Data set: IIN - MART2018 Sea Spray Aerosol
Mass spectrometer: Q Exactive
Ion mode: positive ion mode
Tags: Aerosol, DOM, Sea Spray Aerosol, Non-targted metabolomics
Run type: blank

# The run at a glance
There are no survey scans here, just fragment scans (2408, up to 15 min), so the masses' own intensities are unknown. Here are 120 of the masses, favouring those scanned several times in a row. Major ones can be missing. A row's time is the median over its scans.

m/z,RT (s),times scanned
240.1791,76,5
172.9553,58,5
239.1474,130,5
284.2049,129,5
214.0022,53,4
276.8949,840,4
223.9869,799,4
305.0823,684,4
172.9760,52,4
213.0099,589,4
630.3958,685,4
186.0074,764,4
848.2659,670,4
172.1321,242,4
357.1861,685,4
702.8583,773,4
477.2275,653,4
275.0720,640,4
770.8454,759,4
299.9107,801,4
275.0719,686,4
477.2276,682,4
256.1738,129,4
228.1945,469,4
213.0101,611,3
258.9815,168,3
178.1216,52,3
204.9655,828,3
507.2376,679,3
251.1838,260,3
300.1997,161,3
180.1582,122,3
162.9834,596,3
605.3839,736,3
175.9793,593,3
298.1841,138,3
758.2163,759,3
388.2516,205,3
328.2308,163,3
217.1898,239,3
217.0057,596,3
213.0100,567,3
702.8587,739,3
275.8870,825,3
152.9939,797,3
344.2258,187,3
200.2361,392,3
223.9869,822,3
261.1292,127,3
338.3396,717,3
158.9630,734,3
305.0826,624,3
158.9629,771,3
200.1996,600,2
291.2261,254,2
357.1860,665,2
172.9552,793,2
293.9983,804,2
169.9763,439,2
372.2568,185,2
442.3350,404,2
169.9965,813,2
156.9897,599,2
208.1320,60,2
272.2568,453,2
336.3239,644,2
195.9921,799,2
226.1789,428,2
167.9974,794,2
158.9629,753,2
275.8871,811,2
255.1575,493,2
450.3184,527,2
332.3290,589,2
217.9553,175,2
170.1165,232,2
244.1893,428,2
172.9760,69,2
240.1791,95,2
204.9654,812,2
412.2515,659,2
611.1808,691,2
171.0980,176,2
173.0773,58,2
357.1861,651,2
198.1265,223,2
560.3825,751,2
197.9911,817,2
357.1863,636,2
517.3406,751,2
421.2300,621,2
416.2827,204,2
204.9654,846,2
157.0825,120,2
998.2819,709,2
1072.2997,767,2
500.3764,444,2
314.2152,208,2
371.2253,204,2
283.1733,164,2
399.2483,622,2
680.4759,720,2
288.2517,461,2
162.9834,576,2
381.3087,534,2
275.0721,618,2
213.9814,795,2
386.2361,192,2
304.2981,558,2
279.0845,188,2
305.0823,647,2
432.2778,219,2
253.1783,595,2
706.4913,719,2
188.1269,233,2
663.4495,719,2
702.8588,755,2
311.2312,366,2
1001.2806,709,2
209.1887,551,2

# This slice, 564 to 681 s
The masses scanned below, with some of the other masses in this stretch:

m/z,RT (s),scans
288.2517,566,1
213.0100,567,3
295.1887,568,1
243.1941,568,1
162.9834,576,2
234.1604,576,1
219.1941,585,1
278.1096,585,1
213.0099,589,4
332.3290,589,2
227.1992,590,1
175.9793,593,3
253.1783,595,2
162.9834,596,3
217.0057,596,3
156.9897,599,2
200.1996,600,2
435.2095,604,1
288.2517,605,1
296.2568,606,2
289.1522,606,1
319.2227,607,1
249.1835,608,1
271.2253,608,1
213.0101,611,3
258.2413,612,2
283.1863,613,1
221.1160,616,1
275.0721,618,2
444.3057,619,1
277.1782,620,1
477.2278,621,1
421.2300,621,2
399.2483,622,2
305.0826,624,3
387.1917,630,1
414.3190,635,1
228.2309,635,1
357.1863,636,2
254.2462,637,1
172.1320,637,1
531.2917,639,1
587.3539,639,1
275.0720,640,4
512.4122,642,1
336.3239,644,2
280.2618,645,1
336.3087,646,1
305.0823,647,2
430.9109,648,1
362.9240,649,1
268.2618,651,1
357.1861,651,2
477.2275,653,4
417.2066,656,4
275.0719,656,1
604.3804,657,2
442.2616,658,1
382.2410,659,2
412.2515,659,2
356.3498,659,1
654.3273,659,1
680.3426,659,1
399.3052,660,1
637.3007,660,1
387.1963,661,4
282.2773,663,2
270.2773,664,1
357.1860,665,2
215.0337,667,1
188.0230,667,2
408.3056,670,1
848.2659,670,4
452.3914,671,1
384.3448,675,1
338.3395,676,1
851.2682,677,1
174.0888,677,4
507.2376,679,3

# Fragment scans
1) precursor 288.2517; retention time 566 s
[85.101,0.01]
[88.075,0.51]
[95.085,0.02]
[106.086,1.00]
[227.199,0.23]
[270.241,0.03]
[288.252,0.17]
Lauryl diethanolamide, CCCCCCCCCCCC(=O)N(CCO)CCO or a close isomer (C16H33NO3, [M+H]+). Likely class: Fatty Acyls.
Structure candidates for C16H33NO3 [M+H]+, most likely first: Lauryl diethanolamide, CCCCCCCCCCCC(=O)N(CCO)CCO 0.16; not listed 0.84
Fragment ions: 288.252: C16H34NO3+ (precursor); 227.199: C14H27O2+; 106.086: C4H12NO2+; 88.075: C4H10NO+

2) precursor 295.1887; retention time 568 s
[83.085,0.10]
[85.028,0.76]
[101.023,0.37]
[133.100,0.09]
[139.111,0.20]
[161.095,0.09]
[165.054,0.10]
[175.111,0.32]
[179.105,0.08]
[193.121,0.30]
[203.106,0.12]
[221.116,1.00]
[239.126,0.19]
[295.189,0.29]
Ion C17H27O4+, likely [M+H]+ of C17H26O4; structure open.
Fragment ions: 295.189: C17H27O4+ (precursor); 239.126: C13H19O4+; 221.116: C13H17O3+; 193.121: C12H17O2+; 179.105: C11H15O2+; 175.111: C12H15O+; 165.054: C9H9O3+; 161.095: C11H13O+; 139.111: C9H15O+; 133.100: C10H13+; 101.023: C4H5O3+; 85.028: C4H5O2+; 83.085: C6H11+

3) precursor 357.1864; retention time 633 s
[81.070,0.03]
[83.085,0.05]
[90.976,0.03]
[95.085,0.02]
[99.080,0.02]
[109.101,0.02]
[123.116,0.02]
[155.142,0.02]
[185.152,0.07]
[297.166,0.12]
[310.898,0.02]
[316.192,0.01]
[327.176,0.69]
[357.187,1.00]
Best ion formula, uncertain: C16H30NaO7+.
Fragment ions: 357.187: C16H30NaO7+ (precursor); 327.176: C15H28NaO6+; 297.166: C14H26NaO5+; 185.152: C11H21O2+; 83.085: C6H11+; 81.070: C6H9+

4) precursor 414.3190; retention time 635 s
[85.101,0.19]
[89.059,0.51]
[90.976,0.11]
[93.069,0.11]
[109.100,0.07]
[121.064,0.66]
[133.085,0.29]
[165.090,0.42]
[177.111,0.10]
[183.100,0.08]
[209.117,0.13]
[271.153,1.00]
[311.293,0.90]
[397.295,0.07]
Ion C23H44NO5+, likely [M+NH4]+ of C23H40O5; structure open.
Fragment ions: 311.293: C20H39O2+; 271.153: C14H23O5+; 183.100: C10H15O3+; 165.090: C10H13O2+; 121.064: C8H9O+; 109.100: C8H13+; 93.069: C7H9+; 85.101: C6H13+

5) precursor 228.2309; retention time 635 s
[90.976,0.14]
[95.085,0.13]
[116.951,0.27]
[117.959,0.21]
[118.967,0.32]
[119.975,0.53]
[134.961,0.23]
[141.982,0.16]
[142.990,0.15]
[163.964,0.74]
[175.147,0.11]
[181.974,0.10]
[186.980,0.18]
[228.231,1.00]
Composition C14H30NO+; not identified further. Much of the strong signal is not assigned to this ion.

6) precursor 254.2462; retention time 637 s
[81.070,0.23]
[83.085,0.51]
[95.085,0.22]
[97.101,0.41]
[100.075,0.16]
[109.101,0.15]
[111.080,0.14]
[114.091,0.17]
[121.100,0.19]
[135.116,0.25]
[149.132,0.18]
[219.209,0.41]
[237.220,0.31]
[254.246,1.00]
Ion C16H32NO+, likely [M+H]+ of C16H31NO; structure open. Likely class: Fatty Acyls.
Fragment ions: 254.246: C16H32NO+ (precursor); 237.220: C16H29O+; 219.209: C16H27+; 135.116: C10H15+; 121.100: C9H13+; 114.091: C6H12NO+; 111.080: C7H11O+; 109.101: C8H13+; 100.075: C5H10NO+; 97.101: C7H13+; 95.085: C7H11+; 83.085: C6H11+; 81.070: C6H9+

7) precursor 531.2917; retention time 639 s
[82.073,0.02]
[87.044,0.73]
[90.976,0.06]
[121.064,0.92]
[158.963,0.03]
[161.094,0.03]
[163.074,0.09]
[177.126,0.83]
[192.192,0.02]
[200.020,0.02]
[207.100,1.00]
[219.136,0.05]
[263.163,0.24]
Likely Cc1cc(CCC(=O)OCCOCCOCCOC(=O)CCc2cc(C)c(O)c(C(C)(C)C)c2)ccc1O (C30H42O8, [M+H]+). Likely class: Benzene and substituted derivatives.
Structure candidates for C30H42O8 [M+H]+, most likely first: Cc1cc(CCC(=O)OCCOCCOCCOC(=O)CCc2cc(C)c(O)c(C(C)(C)C)c2)ccc1O 0.72; not listed 0.28
Fragment ions: 263.163: C16H23O3+ (piece *CCOC(=O)CCc1cc(C)c(O)c(C(C)(C)C)c1); 219.136: C14H19O2+ (piece *C(=O)CCc1cc(C)c(O)c(C(C)(C)C)c1); 207.100: C12H15O3+ (piece *CCOC(=O)CCc1ccc(O)c(C)c1); 177.126: C12H17O+ (piece *Cc1cc(C)c(O)c(C(C)(C)C)c1); 163.074: C10H11O2+ (piece *C(=O)CCc1ccc(O)c(C)c1); 121.064: C8H9O+ (piece *Cc1ccc(O)c(C)c1); 87.044: C4H7O2+

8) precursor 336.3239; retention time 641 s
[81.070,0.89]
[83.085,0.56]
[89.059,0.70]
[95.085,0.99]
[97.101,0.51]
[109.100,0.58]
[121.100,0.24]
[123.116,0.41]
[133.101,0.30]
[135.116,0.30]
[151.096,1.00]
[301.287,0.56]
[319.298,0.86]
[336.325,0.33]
Best ion formula, uncertain: C22H42NO+.
Fragment ions: 336.325: C22H42NO+ (precursor); 319.298: C22H39O+; 301.287: C22H37+; 135.116: C10H15+; 133.101: C10H13+; 123.116: C9H15+; 121.100: C9H13+; 109.100: C8H13+; 97.101: C7H13+; 95.085: C7H11+; 83.085: C6H11+; 81.070: C6H9+

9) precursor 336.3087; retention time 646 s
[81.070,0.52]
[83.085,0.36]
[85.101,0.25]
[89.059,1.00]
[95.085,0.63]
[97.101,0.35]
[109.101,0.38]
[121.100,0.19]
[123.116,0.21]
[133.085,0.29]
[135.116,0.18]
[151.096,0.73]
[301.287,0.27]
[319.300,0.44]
Likely Triethylene Glycol Monododecyl Ether, CCCCCCCCCCCCOCCOCCOCCO or a close isomer (C18H38O4, [M+NH4]+).
Fragment ions: 151.096: C6H15O4+; 135.116: C10H15+; 123.116: C9H15+; 121.100: C9H13+; 109.101: C8H13+; 97.101: C7H13+; 95.085: C7H11+; 85.101: C6H13+; 83.085: C6H11+; 81.070: C6H9+

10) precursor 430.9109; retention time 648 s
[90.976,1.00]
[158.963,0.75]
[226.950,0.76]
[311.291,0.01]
Likely salt cluster ion.

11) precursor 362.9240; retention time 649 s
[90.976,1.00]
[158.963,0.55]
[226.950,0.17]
Likely salt cluster ion.

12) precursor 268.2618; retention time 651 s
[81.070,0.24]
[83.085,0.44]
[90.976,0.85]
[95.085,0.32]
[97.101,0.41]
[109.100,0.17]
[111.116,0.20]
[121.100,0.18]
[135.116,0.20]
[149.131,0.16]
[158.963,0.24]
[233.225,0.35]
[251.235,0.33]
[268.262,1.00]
Best ion formula, uncertain: C17H34NO+.
Fragment ions: 268.262: C17H34NO+ (precursor); 251.235: C17H31O+; 233.225: C17H29+; 135.116: C10H15+; 121.100: C9H13+; 111.116: C8H15+; 109.100: C8H13+; 97.101: C7H13+; 95.085: C7H11+; 83.085: C6H11+; 81.070: C6H9+

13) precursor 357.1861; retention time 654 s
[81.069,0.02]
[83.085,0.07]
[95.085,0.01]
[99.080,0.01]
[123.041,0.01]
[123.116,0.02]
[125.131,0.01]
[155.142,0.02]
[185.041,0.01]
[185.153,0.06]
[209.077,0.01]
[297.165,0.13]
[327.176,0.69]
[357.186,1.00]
Best ion formula, uncertain: C16H30NaO7+.
Fragment ions: 357.186: C16H30NaO7+ (precursor); 327.176: C15H28NaO6+; 297.165: C14H26NaO5+; 185.153: C11H21O2+; 83.085: C6H11+

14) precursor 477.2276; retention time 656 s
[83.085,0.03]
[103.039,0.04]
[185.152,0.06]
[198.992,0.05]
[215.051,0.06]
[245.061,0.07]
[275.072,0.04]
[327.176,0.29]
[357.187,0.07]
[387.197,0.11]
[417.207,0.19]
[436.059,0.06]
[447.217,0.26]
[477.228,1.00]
Best ion formula, uncertain: C20H38NaO11+.
Fragment ions: 477.228: C20H38NaO11+ (precursor); 447.217: C19H36NaO10+; 417.207: C18H34NaO9+; 387.197: C17H32NaO8+; 357.187: C16H30NaO7+; 327.176: C15H28NaO6+; 275.072: C9H16NaO8+; 245.061: C8H14NaO7+; 215.051: C7H12NaO6+; 185.152: C11H21O2+; 103.039: C4H7O3+; 83.085: C6H11+

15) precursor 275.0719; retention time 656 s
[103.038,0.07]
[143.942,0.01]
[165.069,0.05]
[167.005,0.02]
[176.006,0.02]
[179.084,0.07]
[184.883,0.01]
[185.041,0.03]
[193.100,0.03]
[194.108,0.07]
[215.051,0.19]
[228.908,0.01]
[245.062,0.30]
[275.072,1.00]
Best ion formula, uncertain: C9H16NaO8+.
Structure candidates for C9H16O8 [M+Na]+, most likely first: acetyloxymethoxymethoxymethoxymethoxymethyl acetate, CC(=O)OCOCOCOCOCOC(C)=O 0.28; not listed 0.72
Fragment ions: 275.072: C9H16NaO8+ (precursor); 245.062: C8H14NaO7+; 215.051: C7H12NaO6+; 185.041: C6H10NaO5+; 103.038: C4H7O3+

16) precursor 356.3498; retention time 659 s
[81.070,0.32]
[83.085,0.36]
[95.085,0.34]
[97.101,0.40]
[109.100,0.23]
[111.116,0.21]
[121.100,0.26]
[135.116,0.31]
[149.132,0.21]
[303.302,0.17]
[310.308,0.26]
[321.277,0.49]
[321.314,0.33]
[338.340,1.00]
Best ion formula, uncertain: C22H46NO2+.
Fragment ions: 338.340: C22H44NO+; 321.314: C22H41O+; 310.308: C20H40NO+; 303.302: C22H39+; 149.132: C11H17+; 135.116: C10H15+; 121.100: C9H13+; 111.116: C8H15+; 109.100: C8H13+; 97.101: C7H13+; 95.085: C7H11+; 83.085: C6H11+; 81.070: C6H9+

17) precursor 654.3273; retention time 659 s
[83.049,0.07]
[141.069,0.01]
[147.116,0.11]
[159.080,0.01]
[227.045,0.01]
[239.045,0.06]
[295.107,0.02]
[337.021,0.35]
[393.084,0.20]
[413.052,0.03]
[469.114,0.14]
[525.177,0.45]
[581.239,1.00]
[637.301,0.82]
[M+NH4]+ of C33H50O8P2; best candidate, uncertain: CC(C)(C)c1ccc(OP2(=O)OCC3(CO2)COP(=O)(Oc2ccc(C(C)(C)C)cc2C(C)(C)C)OC3)c(C(C)(C)C)c1. Likely class: Organic phosphoric acids and derivatives.
Structure candidates for C33H50O8P2 [M+NH4]+, most likely first: CC(C)(C)c1ccc(OP2(=O)OCC3(CO2)COP(=O)(Oc2ccc(C(C)(C)C)cc2C(C)(C)C)OC3)c(C(C)(C)C)c1 0.66; not listed 0.34
Fragment ions: 637.301: C33H51O8P2+; 581.239: C29H43O8P2+; 525.177: C25H35O8P2+; 469.114: C21H27O8P2+; 393.084: C15H23O8P2+; 337.021: C11H15O8P2+; 239.045: C11H12O4P+; 147.116: C11H15+; 83.049: C5H7O+

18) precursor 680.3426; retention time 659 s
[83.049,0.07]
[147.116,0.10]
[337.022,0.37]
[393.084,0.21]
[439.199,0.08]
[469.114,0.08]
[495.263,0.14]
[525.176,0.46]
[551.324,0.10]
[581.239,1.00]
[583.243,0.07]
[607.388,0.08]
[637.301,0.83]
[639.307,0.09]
Unassigned.

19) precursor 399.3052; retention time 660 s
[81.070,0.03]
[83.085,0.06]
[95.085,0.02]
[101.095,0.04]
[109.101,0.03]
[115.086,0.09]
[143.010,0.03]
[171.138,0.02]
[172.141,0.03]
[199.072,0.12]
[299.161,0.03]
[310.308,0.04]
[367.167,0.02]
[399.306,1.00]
Composition C21H44NaO5+; not identified further. This ion alone may not settle the call.

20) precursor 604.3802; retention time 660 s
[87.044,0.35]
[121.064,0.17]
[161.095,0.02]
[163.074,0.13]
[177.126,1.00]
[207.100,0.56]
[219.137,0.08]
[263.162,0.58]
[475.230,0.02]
Likely Cc1cc(CCC(=O)OCCOCCOCCOC(=O)CCc2cc(C)c(O)c(C(C)(C)C)c2)cc(C(C)(C)C)c1O (C34H50O8, [M+NH4]+). Likely class: Benzene and substituted derivatives.
Structure candidates for C34H50O8 [M+NH4]+, most likely first: Cc1cc(CCC(=O)OCCOCCOCCOC(=O)CCc2cc(C)c(O)c(C(C)(C)C)c2)cc(C(C)(C)C)c1O 0.85; not listed 0.15
Fragment ions: 263.162: C16H23O3+ (piece *CCOC(=O)CCc1cc(C)c(O)c(C(C)(C)C)c1); 219.137: C14H19O2+ (piece *C(=O)CCc1cc(C)c(O)c(C(C)(C)C)c1); 207.100: C12H15O3+; 177.126: C12H17O+ (piece *Cc1cc(C)c(O)c(C(C)(C)C)c1); 163.074: C10H11O2+; 121.064: C8H9O+; 87.044: C4H7O2+

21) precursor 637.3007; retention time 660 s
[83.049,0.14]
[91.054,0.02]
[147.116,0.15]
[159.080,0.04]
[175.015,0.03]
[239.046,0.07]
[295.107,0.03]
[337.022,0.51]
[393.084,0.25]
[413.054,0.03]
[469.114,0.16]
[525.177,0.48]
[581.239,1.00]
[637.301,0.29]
Elutes with scan 17, and together they fit one molecule, C33H50O8P2, as [M+NH4]+ there and [M+H]+ here. [M+H]+ of C33H50O8P2; best candidate, uncertain: CC(C)(C)c1ccc(OP2(=O)OCC3(CO2)COP(=O)(Oc2ccc(C(C)(C)C)cc2C(C)(C)C)OC3)c(C(C)(C)C)c1.
Structure candidates for C33H50O8P2 [M+H]+, most likely first: CC(C)(C)c1ccc(OP2(=O)OCC3(CO2)COP(=O)(Oc2ccc(C(C)(C)C)cc2C(C)(C)C)OC3)c(C(C)(C)C)c1 0.65; not listed 0.35
Fragment ions: 637.301: C33H51O8P2+ (precursor); 581.239: C29H43O8P2+; 525.177: C25H35O8P2+; 469.114: C21H27O8P2+; 393.084: C15H23O8P2+; 337.022: C11H15O8P2+; 147.116: C11H15+; 83.049: C5H7O+

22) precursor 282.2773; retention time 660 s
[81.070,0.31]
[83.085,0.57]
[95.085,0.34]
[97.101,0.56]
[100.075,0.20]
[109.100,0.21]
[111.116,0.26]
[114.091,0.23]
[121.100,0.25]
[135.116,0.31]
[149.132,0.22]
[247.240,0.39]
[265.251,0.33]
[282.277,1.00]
A weak lead: FA 18:1 amide, C18H35NO, [M+H]+.
Fragment ions: 282.277: C18H36NO+ (precursor); 265.251: C18H33O+; 247.240: C18H31+; 149.132: C11H17+; 135.116: C10H15+; 121.100: C9H13+; 114.091: C6H12NO+; 111.116: C8H15+; 109.100: C8H13+; 100.075: C5H10NO+; 97.101: C7H13+; 95.085: C7H11+; 83.085: C6H11+; 81.070: C6H9+

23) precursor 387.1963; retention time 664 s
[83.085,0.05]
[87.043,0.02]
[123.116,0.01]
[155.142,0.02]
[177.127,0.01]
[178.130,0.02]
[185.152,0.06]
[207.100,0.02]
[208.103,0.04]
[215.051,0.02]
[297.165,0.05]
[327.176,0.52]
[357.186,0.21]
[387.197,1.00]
Best ion formula, uncertain: C17H32NaO8+.
Fragment ions: 387.197: C17H32NaO8+ (precursor); 357.186: C16H30NaO7+; 327.176: C15H28NaO6+; 297.165: C14H26NaO5+; 215.051: C7H12NaO6+; 207.100: C12H15O3+; 185.152: C11H21O2+; 155.142: C10H19O+; 83.085: C6H11+

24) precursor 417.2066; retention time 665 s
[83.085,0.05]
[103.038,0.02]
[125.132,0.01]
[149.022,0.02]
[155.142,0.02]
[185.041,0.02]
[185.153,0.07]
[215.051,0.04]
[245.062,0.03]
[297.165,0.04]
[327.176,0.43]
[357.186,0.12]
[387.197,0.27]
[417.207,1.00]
Ion C18H34NaO9+, likely [M+Na]+ of C18H34O9; structure open. This ion alone may not settle the call.
Fragment ions: 417.207: C18H34NaO9+ (precursor); 387.197: C17H32NaO8+; 357.186: C16H30NaO7+; 327.176: C15H28NaO6+; 297.165: C14H26NaO5+; 245.062: C8H14NaO7+; 215.051: C7H12NaO6+; 185.153: C11H21O2+; 155.142: C10H19O+; 149.022: C8H5O3+; 103.038: C4H7O3+; 83.085: C6H11+

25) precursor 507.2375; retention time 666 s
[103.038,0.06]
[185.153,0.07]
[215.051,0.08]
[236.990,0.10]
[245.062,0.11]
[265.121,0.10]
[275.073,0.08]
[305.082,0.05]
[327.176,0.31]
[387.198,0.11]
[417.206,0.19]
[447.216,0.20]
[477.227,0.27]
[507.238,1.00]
Neutral losses: CH2O to 477.227, C2H4O2 to 447.216, C6H12O6 to 327.176.

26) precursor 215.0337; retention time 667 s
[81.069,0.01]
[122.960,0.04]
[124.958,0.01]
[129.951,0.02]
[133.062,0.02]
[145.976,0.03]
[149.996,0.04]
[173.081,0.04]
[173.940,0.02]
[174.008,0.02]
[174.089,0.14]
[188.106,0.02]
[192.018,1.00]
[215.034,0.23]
Probably not a sample metabolite as such: iron adduct ion, FeC6H13N3O2+.

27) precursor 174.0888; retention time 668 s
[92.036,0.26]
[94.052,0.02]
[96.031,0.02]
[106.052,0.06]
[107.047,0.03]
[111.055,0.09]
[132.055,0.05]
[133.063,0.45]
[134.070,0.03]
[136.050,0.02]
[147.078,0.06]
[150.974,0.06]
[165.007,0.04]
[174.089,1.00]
Neutral losses: HCN to 147.078.

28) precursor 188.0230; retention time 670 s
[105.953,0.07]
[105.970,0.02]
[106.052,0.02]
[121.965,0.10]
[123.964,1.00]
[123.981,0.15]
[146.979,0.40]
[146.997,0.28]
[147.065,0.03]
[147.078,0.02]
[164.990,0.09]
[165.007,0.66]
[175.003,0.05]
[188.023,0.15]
Probably not a sample metabolite as such: iron adduct ion, FeC5H12N2O2+.

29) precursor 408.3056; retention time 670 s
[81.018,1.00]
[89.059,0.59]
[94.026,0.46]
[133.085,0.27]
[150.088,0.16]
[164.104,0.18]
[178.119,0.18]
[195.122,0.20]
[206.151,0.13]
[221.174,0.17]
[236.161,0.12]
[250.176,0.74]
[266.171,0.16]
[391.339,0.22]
Not annotated.

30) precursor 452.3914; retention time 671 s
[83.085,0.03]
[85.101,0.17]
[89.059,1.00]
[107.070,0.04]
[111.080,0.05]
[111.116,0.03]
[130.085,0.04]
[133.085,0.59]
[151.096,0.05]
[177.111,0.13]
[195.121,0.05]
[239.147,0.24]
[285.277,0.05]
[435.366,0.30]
[M+NH4]+ of C24H50O6; a weak lead is CCCCCCCCCCCCCCOCCOCCOCCOCCOCCO or something close to it. Likely class: Organooxygen compounds.
Fragment ions: 435.366: C24H51O6+; 239.147: C10H23O6+; 195.121: C8H19O5+; 151.096: C6H15O4+; 111.080: C7H11O+; 85.101: C6H13+

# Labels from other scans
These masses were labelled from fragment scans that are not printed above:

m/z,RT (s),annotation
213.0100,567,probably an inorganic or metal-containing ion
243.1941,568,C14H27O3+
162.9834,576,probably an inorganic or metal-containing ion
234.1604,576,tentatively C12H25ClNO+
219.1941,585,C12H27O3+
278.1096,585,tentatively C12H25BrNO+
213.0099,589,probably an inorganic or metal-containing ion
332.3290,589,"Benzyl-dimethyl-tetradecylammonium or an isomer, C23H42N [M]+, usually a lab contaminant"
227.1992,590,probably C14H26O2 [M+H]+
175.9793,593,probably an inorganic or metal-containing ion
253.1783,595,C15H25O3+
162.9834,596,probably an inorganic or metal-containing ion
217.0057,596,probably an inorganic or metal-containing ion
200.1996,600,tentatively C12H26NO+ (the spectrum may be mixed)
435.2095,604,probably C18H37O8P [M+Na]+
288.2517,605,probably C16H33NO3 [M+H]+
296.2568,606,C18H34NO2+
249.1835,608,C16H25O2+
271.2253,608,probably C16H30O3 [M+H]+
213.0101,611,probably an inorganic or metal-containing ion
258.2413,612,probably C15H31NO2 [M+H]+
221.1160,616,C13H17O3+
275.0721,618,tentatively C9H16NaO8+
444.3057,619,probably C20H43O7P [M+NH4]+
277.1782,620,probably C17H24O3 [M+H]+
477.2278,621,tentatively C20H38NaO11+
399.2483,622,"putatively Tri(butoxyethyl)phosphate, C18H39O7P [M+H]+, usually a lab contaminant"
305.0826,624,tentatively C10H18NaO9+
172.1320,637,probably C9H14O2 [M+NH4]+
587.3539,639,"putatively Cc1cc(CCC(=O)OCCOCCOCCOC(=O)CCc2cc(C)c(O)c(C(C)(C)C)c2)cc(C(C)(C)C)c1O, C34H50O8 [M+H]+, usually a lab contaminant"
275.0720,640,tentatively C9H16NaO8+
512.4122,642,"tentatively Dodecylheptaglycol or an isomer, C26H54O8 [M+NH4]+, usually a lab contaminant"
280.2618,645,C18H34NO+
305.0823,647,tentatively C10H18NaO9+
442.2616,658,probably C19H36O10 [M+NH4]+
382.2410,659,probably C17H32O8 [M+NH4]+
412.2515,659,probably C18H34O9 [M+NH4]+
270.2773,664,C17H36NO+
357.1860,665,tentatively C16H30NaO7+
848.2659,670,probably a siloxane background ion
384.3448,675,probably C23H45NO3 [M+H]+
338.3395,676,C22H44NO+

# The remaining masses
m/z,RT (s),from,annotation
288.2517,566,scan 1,"Lauryl diethanolamide or an isomer, C16H33NO3 [M+H]+, usually a lab contaminant"
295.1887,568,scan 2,probably C17H26O4 [M+H]+
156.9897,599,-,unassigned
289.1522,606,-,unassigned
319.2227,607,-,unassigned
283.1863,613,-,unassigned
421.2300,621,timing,"probably [M+Na]+ of the molecule that gives 399.2483 (putatively Tri(butoxyethyl)phosphate), usually a lab contaminant"
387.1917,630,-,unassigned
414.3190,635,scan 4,probably C23H40O5 [M+NH4]+
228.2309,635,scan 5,probably C14H30NO+ (the spectrum may be mixed)
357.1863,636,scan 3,tentatively C16H30NaO7+
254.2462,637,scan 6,probably C16H31NO [M+H]+
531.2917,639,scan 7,"likely Cc1cc(CCC(=O)OCCOCCOCCOC(=O)CCc2cc(C)c(O)c(C(C)(C)C)c2)ccc1O, C30H42O8 [M+H]+, usually a lab contaminant"
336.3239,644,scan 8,tentatively C22H42NO+
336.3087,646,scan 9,"likely Triethylene Glycol Monododecyl Ether or an isomer, C18H38O4 [M+NH4]+, usually a lab contaminant"
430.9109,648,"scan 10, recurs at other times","probably a salt cluster ion (perhaps background, or a peak's tail)"
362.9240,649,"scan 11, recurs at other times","probably a salt cluster ion (perhaps background, or a peak's tail)"
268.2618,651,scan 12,tentatively C17H34NO+
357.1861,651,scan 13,tentatively C16H30NaO7+
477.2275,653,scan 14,tentatively C20H38NaO11+
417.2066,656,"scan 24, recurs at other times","probably C18H34O9 [M+Na]+ (perhaps background, or a peak's tail)"
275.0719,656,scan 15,tentatively C9H16NaO8+
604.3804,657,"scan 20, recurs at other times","likely Cc1cc(CCC(=O)OCCOCCOCCOC(=O)CCc2cc(C)c(O)c(C(C)(C)C)c2)cc(C(C)(C)C)c1O, C34H50O8 [M+NH4]+, usually a lab contaminant (perhaps background, or a peak's tail)"
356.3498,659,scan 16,tentatively C22H46NO2+
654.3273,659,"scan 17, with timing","probably [M+NH4]+ of the molecule that gives 637.3007 (C33H50O8P2), usually a lab contaminant"
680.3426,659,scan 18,unassigned
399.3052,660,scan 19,probably C21H44NaO5+
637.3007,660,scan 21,"tentatively CC(C)(C)c1ccc(OP2(=O)OCC3(CO2)COP(=O)(Oc2ccc(C(C)(C)C)cc2C(C)(C)C)OC3)c(C(C)(C)C)c1, C33H50O8P2 [M+H]+, usually a lab contaminant"
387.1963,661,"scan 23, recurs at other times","tentatively C17H32NaO8+ (perhaps background, or a peak's tail)"
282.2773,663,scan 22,"tentatively FA 18:1 amide, C18H35NO [M+H]+, usually a lab contaminant"
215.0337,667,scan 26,probably an iron adduct ion
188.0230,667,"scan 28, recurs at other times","probably an iron adduct ion (perhaps background, or a peak's tail)"
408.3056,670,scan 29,unassigned
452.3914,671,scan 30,"tentatively CCCCCCCCCCCCCCOCCOCCOCCOCCOCCO or an isomer, C24H50O6 [M+NH4]+, usually a lab contaminant"
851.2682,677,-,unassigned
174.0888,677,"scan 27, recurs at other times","unassigned (perhaps background, or a peak's tail)"
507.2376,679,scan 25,unassigned

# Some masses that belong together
- At 622 s, 2 masses probably come from one molecule, putatively Tri(butoxyethyl)phosphate (C18H39O7P), usually a lab contaminant: 399.2483 [M+H]+ and 421.2300 [M+Na]+.
- At 660 s, 2 masses probably come from one molecule, tentatively CC(C)(C)c1ccc(OP2(=O)OCC3(CO2)COP(=O)(Oc2ccc(C(C)(C)C)cc2C(C)(C)C)OC3)c(C(C)(C)C)c1 (C33H50O8P2), usually a lab contaminant: 637.3007 [M+H]+ and 654.3273 [M+NH4]+.